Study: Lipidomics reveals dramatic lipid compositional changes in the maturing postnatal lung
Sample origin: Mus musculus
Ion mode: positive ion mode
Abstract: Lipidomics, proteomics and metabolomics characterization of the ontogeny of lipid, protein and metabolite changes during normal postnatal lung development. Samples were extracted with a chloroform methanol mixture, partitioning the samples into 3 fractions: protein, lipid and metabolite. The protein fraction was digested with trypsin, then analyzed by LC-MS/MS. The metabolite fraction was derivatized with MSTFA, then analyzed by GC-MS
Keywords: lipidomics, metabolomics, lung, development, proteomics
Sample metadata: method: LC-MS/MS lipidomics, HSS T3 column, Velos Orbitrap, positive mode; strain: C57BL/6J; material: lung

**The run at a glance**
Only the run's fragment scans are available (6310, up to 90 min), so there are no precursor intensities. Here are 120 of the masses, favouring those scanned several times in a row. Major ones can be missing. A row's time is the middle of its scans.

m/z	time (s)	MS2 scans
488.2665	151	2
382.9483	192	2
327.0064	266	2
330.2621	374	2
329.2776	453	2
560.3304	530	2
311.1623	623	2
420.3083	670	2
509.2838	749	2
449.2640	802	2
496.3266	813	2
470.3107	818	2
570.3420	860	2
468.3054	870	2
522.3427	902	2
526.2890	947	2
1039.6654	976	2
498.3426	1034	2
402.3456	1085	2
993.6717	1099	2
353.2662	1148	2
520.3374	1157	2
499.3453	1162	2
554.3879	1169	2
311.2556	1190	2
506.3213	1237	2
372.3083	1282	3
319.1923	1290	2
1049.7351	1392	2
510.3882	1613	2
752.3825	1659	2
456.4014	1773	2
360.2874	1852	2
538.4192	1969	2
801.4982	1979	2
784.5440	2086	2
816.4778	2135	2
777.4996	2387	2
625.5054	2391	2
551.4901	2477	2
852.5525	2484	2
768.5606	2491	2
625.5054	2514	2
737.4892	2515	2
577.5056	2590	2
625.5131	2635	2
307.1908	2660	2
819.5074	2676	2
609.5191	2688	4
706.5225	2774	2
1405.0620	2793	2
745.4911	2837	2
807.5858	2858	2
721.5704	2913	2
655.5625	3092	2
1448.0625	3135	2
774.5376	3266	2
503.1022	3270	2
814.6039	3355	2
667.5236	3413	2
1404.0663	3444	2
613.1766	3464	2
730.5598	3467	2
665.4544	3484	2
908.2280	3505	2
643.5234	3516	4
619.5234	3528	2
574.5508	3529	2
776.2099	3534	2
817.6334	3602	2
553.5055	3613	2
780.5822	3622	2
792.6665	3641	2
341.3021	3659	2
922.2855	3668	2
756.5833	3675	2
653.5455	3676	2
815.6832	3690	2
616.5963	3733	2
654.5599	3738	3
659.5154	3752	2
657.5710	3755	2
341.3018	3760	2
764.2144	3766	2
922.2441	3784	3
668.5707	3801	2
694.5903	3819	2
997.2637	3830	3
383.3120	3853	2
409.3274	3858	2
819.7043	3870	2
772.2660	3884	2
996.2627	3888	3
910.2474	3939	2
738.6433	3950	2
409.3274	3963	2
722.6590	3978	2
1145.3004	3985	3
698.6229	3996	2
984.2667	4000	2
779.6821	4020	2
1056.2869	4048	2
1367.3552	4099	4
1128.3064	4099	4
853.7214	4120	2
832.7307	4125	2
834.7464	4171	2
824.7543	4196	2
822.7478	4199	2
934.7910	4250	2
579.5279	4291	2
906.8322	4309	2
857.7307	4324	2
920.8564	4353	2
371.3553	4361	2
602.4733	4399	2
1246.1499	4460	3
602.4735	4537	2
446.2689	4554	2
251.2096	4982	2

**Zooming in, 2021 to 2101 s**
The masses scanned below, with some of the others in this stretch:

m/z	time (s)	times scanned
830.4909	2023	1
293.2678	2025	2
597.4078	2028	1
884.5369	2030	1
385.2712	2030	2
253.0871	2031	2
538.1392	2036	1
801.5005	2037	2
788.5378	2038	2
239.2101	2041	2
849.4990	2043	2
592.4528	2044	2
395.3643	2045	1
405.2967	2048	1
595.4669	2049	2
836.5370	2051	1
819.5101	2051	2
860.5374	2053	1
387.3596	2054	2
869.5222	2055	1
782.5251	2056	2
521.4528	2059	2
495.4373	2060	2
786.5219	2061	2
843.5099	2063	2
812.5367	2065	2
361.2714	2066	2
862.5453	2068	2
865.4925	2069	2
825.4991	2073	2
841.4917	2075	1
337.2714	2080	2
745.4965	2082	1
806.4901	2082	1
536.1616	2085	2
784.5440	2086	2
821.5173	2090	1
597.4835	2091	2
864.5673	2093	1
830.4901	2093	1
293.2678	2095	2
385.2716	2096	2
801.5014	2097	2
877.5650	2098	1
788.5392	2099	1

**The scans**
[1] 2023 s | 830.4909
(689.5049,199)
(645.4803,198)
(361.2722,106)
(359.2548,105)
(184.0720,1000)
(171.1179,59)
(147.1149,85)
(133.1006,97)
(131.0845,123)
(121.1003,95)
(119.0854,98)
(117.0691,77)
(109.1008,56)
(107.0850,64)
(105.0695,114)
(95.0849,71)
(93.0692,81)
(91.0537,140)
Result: C46H73NO10P+; most likely C46H72NO10P as [M+H]+. No structure assigned. Class: Glycerophospholipids.
Fragment ions: m/z 91.0537 C7H7+; m/z 93.0692 C7H9+; m/z 95.0849 C7H11+; m/z 105.0695 C8H9+; m/z 107.0850 C8H11+; m/z 109.1008 C8H13+; m/z 117.0691 C9H9+; m/z 119.0854 C9H11+; m/z 121.1003 C9H13+; m/z 131.0845 C10H11+; m/z 133.1006 C10H13+; m/z 184.0720 C5H15NO4P+; m/z 359.2548 C23H35O3+; m/z 361.2722 C23H37O3+; m/z 689.5049 C45H70O3P+

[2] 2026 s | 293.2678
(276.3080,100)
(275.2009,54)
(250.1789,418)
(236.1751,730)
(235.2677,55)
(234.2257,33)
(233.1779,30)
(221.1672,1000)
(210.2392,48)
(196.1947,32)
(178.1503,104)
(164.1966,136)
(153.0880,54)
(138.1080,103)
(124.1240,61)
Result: The ion is C17H33N4+. A better scan would help confirm this. Some main peaks are unassigned, so the spectrum may be mixed.

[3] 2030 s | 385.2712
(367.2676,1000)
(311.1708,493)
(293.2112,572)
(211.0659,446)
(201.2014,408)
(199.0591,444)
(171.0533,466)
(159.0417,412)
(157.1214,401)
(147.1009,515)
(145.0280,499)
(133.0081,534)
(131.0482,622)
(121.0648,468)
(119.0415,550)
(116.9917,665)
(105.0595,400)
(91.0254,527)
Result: The ion is C25H37O3+. A better scan would help confirm this. Some main peaks are unassigned, so the spectrum may be mixed.

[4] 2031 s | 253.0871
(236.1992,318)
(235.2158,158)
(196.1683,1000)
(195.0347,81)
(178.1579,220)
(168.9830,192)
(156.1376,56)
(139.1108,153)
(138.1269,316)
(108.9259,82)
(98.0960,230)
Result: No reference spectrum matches. No confident formula.

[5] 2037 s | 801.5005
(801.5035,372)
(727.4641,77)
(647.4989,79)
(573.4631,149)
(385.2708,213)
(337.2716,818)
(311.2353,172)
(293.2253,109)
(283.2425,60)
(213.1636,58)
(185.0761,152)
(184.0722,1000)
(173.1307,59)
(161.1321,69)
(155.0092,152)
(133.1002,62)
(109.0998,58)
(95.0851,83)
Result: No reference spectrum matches. No confident formula. Fragments with one fitting formula: 173.1307 C13H17+, 161.1321 C12H17+, 133.1002 C10H13+, 109.0998 C8H13+, 95.0851 C7H11+.

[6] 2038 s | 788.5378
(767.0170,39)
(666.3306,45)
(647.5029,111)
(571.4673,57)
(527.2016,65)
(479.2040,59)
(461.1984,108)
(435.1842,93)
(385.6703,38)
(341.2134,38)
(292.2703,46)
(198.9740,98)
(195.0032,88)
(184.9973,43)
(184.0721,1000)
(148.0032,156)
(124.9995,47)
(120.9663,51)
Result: A weak lead: PS 36:2, C42H78NO10P, [M+H]+.
Fragment ions: m/z 124.9995 C2H6O4P+; m/z 184.0721 C5H15NO4P+; m/z 571.4673 C37H63O4+

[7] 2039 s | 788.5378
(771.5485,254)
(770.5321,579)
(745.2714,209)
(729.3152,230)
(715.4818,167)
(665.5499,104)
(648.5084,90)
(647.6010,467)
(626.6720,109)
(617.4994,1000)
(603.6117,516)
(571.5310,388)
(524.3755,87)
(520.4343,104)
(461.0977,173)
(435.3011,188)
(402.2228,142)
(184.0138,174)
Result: Ion formula probably C42H79NO10P+. Class: Glycerophospholipids.
Fragment ions: m/z 184.0138 C7H7NO3P+; m/z 402.2228 C16H37NO8P+; m/z 435.3011 C26H44O3P+; m/z 520.4343 C32H58NO4+; m/z 648.5084 C39H71NO4P+; m/z 770.5321 C42H77NO9P+ (loss of H2O)

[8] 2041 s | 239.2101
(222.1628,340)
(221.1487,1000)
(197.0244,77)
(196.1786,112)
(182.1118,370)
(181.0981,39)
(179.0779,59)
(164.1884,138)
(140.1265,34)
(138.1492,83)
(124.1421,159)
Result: The ion is C14H27N2O+. A better scan would help confirm this. Some main peaks are unassigned, so the spectrum may be mixed.

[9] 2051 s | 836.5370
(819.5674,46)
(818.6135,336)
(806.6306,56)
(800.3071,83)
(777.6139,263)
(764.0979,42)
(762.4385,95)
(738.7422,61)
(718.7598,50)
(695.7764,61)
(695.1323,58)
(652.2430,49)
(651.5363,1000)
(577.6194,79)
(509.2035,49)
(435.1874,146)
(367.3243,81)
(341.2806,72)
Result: [M+H]+ of PS 40:6, C46H78NO10P (rule-based lipid annotation).
Fragment ions: m/z 341.2806 C24H37O+

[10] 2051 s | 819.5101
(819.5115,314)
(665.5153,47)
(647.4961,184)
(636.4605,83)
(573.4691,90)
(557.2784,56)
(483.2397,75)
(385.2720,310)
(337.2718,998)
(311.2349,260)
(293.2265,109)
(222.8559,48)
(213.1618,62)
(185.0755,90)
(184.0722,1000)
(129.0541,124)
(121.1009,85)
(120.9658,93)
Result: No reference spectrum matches. No confident formula. Fragments with one fitting formula: 129.0541 C6H9O3+, 121.1009 C9H13+.

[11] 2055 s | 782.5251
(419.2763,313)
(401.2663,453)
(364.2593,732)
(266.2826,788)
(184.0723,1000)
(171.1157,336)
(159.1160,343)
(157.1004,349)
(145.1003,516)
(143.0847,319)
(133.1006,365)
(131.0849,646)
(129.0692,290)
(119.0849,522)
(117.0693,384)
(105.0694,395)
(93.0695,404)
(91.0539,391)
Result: Ion formula probably C43H77NO9P+.
Fragment ions: m/z 91.0539 C7H7+; m/z 93.0695 C7H9+; m/z 105.0694 C8H9+; m/z 117.0693 C9H9+; m/z 119.0849 C9H11+; m/z 129.0692 C10H9+; m/z 131.0849 C10H11+; m/z 133.1006 C10H13+; m/z 143.0847 C11H11+; m/z 145.1003 C11H13+; m/z 157.1004 C12H13+; m/z 159.1160 C12H15+; m/z 171.1157 C13H15+; m/z 184.0723 C5H15NO4P+; m/z 266.2826 C18H36N+; m/z 364.2593 C18H39NO4P+; m/z 401.2663 C25H37O4+; m/z 419.2763 C25H39O5+

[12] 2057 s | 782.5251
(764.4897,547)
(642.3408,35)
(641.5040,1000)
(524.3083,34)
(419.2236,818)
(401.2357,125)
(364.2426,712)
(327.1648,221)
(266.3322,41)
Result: Ion formula probably C43H77NO9P+.

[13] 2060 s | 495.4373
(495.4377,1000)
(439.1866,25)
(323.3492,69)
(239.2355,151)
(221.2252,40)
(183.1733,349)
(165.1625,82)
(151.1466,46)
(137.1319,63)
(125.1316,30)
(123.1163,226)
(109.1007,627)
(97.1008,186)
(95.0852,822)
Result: Ion formula probably C31H59O4+.
Fragment ions: m/z 95.0852 C7H11+; m/z 97.1008 C7H13+; m/z 109.1007 C8H13+; m/z 123.1163 C9H15+; m/z 137.1319 C10H17+; m/z 151.1466 C11H19+; m/z 165.1625 C12H21+; m/z 183.1733 C12H23O+; m/z 221.2252 C16H29+; m/z 239.2355 C16H31O+; m/z 495.4377 C31H59O4+ (precursor)

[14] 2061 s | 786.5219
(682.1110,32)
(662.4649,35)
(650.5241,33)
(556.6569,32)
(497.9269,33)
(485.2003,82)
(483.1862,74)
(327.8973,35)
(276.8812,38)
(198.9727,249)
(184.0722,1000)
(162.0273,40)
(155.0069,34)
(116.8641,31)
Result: Ion formula probably C42H77NO10P+.
Fragment ions: m/z 184.0722 C5H15NO4P+

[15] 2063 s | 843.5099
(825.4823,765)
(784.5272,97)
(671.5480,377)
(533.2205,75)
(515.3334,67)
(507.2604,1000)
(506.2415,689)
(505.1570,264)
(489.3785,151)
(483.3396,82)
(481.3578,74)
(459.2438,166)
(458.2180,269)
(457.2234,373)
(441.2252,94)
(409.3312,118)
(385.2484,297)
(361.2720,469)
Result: Ion formula probably C48H76O10P+.

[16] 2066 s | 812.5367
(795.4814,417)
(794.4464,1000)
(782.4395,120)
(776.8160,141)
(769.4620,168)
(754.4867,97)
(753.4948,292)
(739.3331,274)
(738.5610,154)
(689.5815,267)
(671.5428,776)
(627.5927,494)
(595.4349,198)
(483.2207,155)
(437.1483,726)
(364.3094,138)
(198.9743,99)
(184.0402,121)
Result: Ion formula probably C44H79NO10P+. A better scan would help confirm this.

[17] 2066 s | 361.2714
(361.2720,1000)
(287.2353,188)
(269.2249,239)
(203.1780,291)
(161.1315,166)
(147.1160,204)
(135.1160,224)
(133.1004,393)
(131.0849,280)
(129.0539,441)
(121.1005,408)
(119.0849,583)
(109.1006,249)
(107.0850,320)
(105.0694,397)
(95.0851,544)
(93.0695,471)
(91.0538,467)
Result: The ion is C23H37O3+.
Fragment ions: m/z 91.0538 C7H7+; m/z 93.0695 C7H9+; m/z 95.0851 C7H11+; m/z 105.0694 C8H9+; m/z 107.0850 C8H11+; m/z 109.1006 C8H13+; m/z 119.0849 C9H11+; m/z 121.1005 C9H13+; m/z 129.0539 C6H9O3+; m/z 131.0849 C10H11+; m/z 133.1004 C10H13+; m/z 135.1160 C10H15+; m/z 147.1160 C11H15+; m/z 161.1315 C12H17+; m/z 203.1780 C15H23+; m/z 269.2249 C20H29+ (loss of C3H8O3); m/z 287.2353 C20H31O+ (loss of C3H6O2); m/z 361.2720 C23H37O3+ (precursor)

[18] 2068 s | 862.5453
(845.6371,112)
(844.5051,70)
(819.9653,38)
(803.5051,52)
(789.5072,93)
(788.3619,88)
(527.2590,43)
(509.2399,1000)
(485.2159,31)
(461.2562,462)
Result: Ion formula probably C46H82NNaO10P+. A better scan would help confirm this.

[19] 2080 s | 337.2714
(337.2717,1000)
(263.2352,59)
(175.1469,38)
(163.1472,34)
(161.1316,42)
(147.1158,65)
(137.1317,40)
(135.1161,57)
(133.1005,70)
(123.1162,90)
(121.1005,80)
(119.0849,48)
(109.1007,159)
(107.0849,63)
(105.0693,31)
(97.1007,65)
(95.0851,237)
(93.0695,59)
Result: The ion is C21H37O3+.
Fragment ions: m/z 93.0695 C7H9+; m/z 95.0851 C7H11+; m/z 97.1007 C7H13+; m/z 105.0693 C8H9+; m/z 107.0849 C8H11+; m/z 109.1007 C8H13+; m/z 119.0849 C9H11+; m/z 121.1005 C9H13+; m/z 123.1162 C9H15+; m/z 133.1005 C10H13+; m/z 135.1161 C10H15+; m/z 137.1317 C10H17+; m/z 147.1158 C11H15+; m/z 161.1316 C12H17+; m/z 163.1472 C12H19+; m/z 175.1469 C13H19+; m/z 263.2352 C18H31O+ (loss of C3H6O2); m/z 337.2717 C21H37O3+ (precursor)

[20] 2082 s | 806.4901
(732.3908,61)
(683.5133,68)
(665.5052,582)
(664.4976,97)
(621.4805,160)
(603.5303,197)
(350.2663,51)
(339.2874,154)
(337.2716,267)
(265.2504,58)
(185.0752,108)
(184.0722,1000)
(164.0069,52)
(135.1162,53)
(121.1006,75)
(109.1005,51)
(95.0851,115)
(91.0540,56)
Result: C44H73NO10P+; most likely C44H72NO10P as [M+H]+. No structure assigned. Class: Glycerophospholipids.
Fragment ions: m/z 91.0540 C7H7+; m/z 95.0851 C7H11+; m/z 109.1005 C8H13+; m/z 121.1006 C9H13+; m/z 135.1162 C10H15+; m/z 184.0722 C5H15NO4P+; m/z 265.2504 C18H33O+; m/z 337.2716 C21H37O3+; m/z 339.2874 C21H39O3+; m/z 350.2663 C21H36NO3+; m/z 665.5052 C43H70O3P+

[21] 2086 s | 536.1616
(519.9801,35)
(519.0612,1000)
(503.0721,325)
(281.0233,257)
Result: Reads as siloxane background ion. A better scan would help confirm this.

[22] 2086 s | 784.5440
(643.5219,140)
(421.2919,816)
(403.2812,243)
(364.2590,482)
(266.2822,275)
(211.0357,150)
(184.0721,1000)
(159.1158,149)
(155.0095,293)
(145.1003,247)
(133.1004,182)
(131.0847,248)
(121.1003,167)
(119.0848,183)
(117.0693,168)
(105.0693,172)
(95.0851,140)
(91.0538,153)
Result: Ion formula probably C43H79NO9P+. Class: Glycerophospholipids.
Fragment ions: m/z 91.0538 C7H7+; m/z 95.0851 C7H11+; m/z 105.0693 C8H9+; m/z 117.0693 C9H9+; m/z 119.0848 C9H11+; m/z 121.1003 C9H13+; m/z 131.0847 C10H11+; m/z 133.1004 C10H13+; m/z 145.1003 C11H13+; m/z 155.0095 C3H8O5P+; m/z 159.1158 C12H15+; m/z 184.0721 C5H15NO4P+; m/z 211.0357 C6H12O6P+; m/z 266.2822 C18H36N+; m/z 364.2590 C18H39NO4P+; m/z 403.2812 C25H39O4+; m/z 421.2919 C25H41O5+

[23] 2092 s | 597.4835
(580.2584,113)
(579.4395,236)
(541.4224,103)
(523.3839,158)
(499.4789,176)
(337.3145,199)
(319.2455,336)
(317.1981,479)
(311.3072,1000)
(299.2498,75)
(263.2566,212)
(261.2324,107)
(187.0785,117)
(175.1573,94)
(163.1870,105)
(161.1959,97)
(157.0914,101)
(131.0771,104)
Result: The ion is C39H65O4+. A better scan would help confirm this. Some main peaks are unassigned, so the spectrum may be mixed.

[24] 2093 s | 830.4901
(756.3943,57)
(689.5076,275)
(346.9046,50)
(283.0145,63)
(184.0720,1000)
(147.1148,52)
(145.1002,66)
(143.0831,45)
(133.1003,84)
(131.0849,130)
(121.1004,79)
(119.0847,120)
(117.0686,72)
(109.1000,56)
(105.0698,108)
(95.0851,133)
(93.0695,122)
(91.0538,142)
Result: C46H73NO10P+; most likely C46H72NO10P as [M+H]+. No structure assigned.
Fragment ions: m/z 91.0538 C7H7+; m/z 93.0695 C7H9+; m/z 95.0851 C7H11+; m/z 105.0698 C8H9+; m/z 109.1000 C8H13+; m/z 117.0686 C9H9+; m/z 119.0847 C9H11+; m/z 121.1004 C9H13+; m/z 131.0849 C10H11+; m/z 133.1003 C10H13+; m/z 145.1002 C11H13+; m/z 184.0720 C5H15NO4P+; m/z 283.0145 C15H8O4P+; m/z 689.5076 C45H69O5+

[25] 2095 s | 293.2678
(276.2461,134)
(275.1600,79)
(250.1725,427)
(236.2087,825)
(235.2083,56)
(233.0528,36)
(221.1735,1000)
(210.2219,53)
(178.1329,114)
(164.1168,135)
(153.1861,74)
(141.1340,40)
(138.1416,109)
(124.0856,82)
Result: The ion is C17H33N4+. A better scan would help confirm this. Some main peaks are unassigned, so the spectrum may be mixed.

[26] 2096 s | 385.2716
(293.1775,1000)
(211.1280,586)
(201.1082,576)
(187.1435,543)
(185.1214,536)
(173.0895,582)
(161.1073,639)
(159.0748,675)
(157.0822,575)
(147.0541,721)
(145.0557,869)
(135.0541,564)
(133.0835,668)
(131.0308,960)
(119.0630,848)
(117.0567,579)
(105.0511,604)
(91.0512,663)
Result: The ion is C25H37O3+. A better scan would help confirm this. Some main peaks are unassigned, so the spectrum may be mixed.

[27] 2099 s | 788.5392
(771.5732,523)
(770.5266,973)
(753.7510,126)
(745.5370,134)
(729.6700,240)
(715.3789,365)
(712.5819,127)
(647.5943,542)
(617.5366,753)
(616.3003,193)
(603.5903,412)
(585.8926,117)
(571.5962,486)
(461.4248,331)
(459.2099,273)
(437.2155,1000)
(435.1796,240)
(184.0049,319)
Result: Ion formula probably C42H79NO10P+. A better scan would help confirm this.
Fragment ions: m/z 459.2099 C22H36O8P+; m/z 745.5370 C41H78O9P+ (loss of HNCO); m/z 770.5266 C42H77NO9P+ (loss of H2O)

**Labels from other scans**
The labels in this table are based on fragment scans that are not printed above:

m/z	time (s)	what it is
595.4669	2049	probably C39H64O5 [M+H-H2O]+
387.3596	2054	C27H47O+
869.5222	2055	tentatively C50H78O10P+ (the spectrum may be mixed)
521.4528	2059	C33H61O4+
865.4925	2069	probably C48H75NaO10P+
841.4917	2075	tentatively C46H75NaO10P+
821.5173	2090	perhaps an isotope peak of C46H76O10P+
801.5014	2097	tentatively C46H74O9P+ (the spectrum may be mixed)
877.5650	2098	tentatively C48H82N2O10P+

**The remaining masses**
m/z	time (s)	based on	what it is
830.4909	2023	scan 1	probably C46H72NO10P [M+H]+
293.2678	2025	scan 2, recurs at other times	probably C17H33N4+ (the spectrum may be mixed) (perhaps background, or a peak's tail)
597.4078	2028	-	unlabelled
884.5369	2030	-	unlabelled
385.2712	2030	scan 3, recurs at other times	probably C25H37O3+ (the spectrum may be mixed) (perhaps background, or a peak's tail)
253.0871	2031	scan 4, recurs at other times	unlabelled (perhaps background, or a peak's tail)
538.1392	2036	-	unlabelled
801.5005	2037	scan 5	unlabelled
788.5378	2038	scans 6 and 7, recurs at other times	tentatively PS 36:2, C42H78NO10P [M+H]+ (perhaps background, or a peak's tail)
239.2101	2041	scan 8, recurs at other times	probably C14H27N2O+ (the spectrum may be mixed) (perhaps background, or a peak's tail)
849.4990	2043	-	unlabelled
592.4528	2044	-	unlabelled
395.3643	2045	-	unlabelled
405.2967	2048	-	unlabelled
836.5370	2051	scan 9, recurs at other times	PS 40:6, C46H78NO10P [M+H]+ (perhaps background, or a peak's tail)
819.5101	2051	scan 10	unlabelled
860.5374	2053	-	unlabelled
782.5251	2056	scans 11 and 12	tentatively C43H77NO9P+
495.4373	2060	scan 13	tentatively C31H59O4+
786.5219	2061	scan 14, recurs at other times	tentatively C42H77NO10P+ (perhaps background, or a peak's tail)
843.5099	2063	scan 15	tentatively C48H76O10P+
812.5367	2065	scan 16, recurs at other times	tentatively C44H79NO10P+ (perhaps background, or a peak's tail)
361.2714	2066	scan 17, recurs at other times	C23H37O3+ (perhaps background, or a peak's tail)
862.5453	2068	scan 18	tentatively C46H82NNaO10P+
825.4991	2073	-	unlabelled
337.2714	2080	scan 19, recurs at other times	C21H37O3+ (perhaps background, or a peak's tail)
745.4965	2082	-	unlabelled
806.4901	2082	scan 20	probably C44H72NO10P [M+H]+
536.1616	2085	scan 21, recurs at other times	probably a siloxane background ion (perhaps background, or a peak's tail)
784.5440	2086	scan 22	tentatively C43H79NO9P+
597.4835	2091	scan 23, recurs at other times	probably C39H65O4+ (the spectrum may be mixed) (perhaps background, or a peak's tail)
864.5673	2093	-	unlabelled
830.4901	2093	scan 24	probably C46H72NO10P [M+H]+
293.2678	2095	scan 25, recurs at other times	probably C17H33N4+ (the spectrum may be mixed) (perhaps background, or a peak's tail)
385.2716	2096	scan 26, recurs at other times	probably C25H37O3+ (the spectrum may be mixed) (perhaps background, or a peak's tail)
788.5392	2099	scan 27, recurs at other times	tentatively C42H79NO10P+ (perhaps background, or a peak's tail)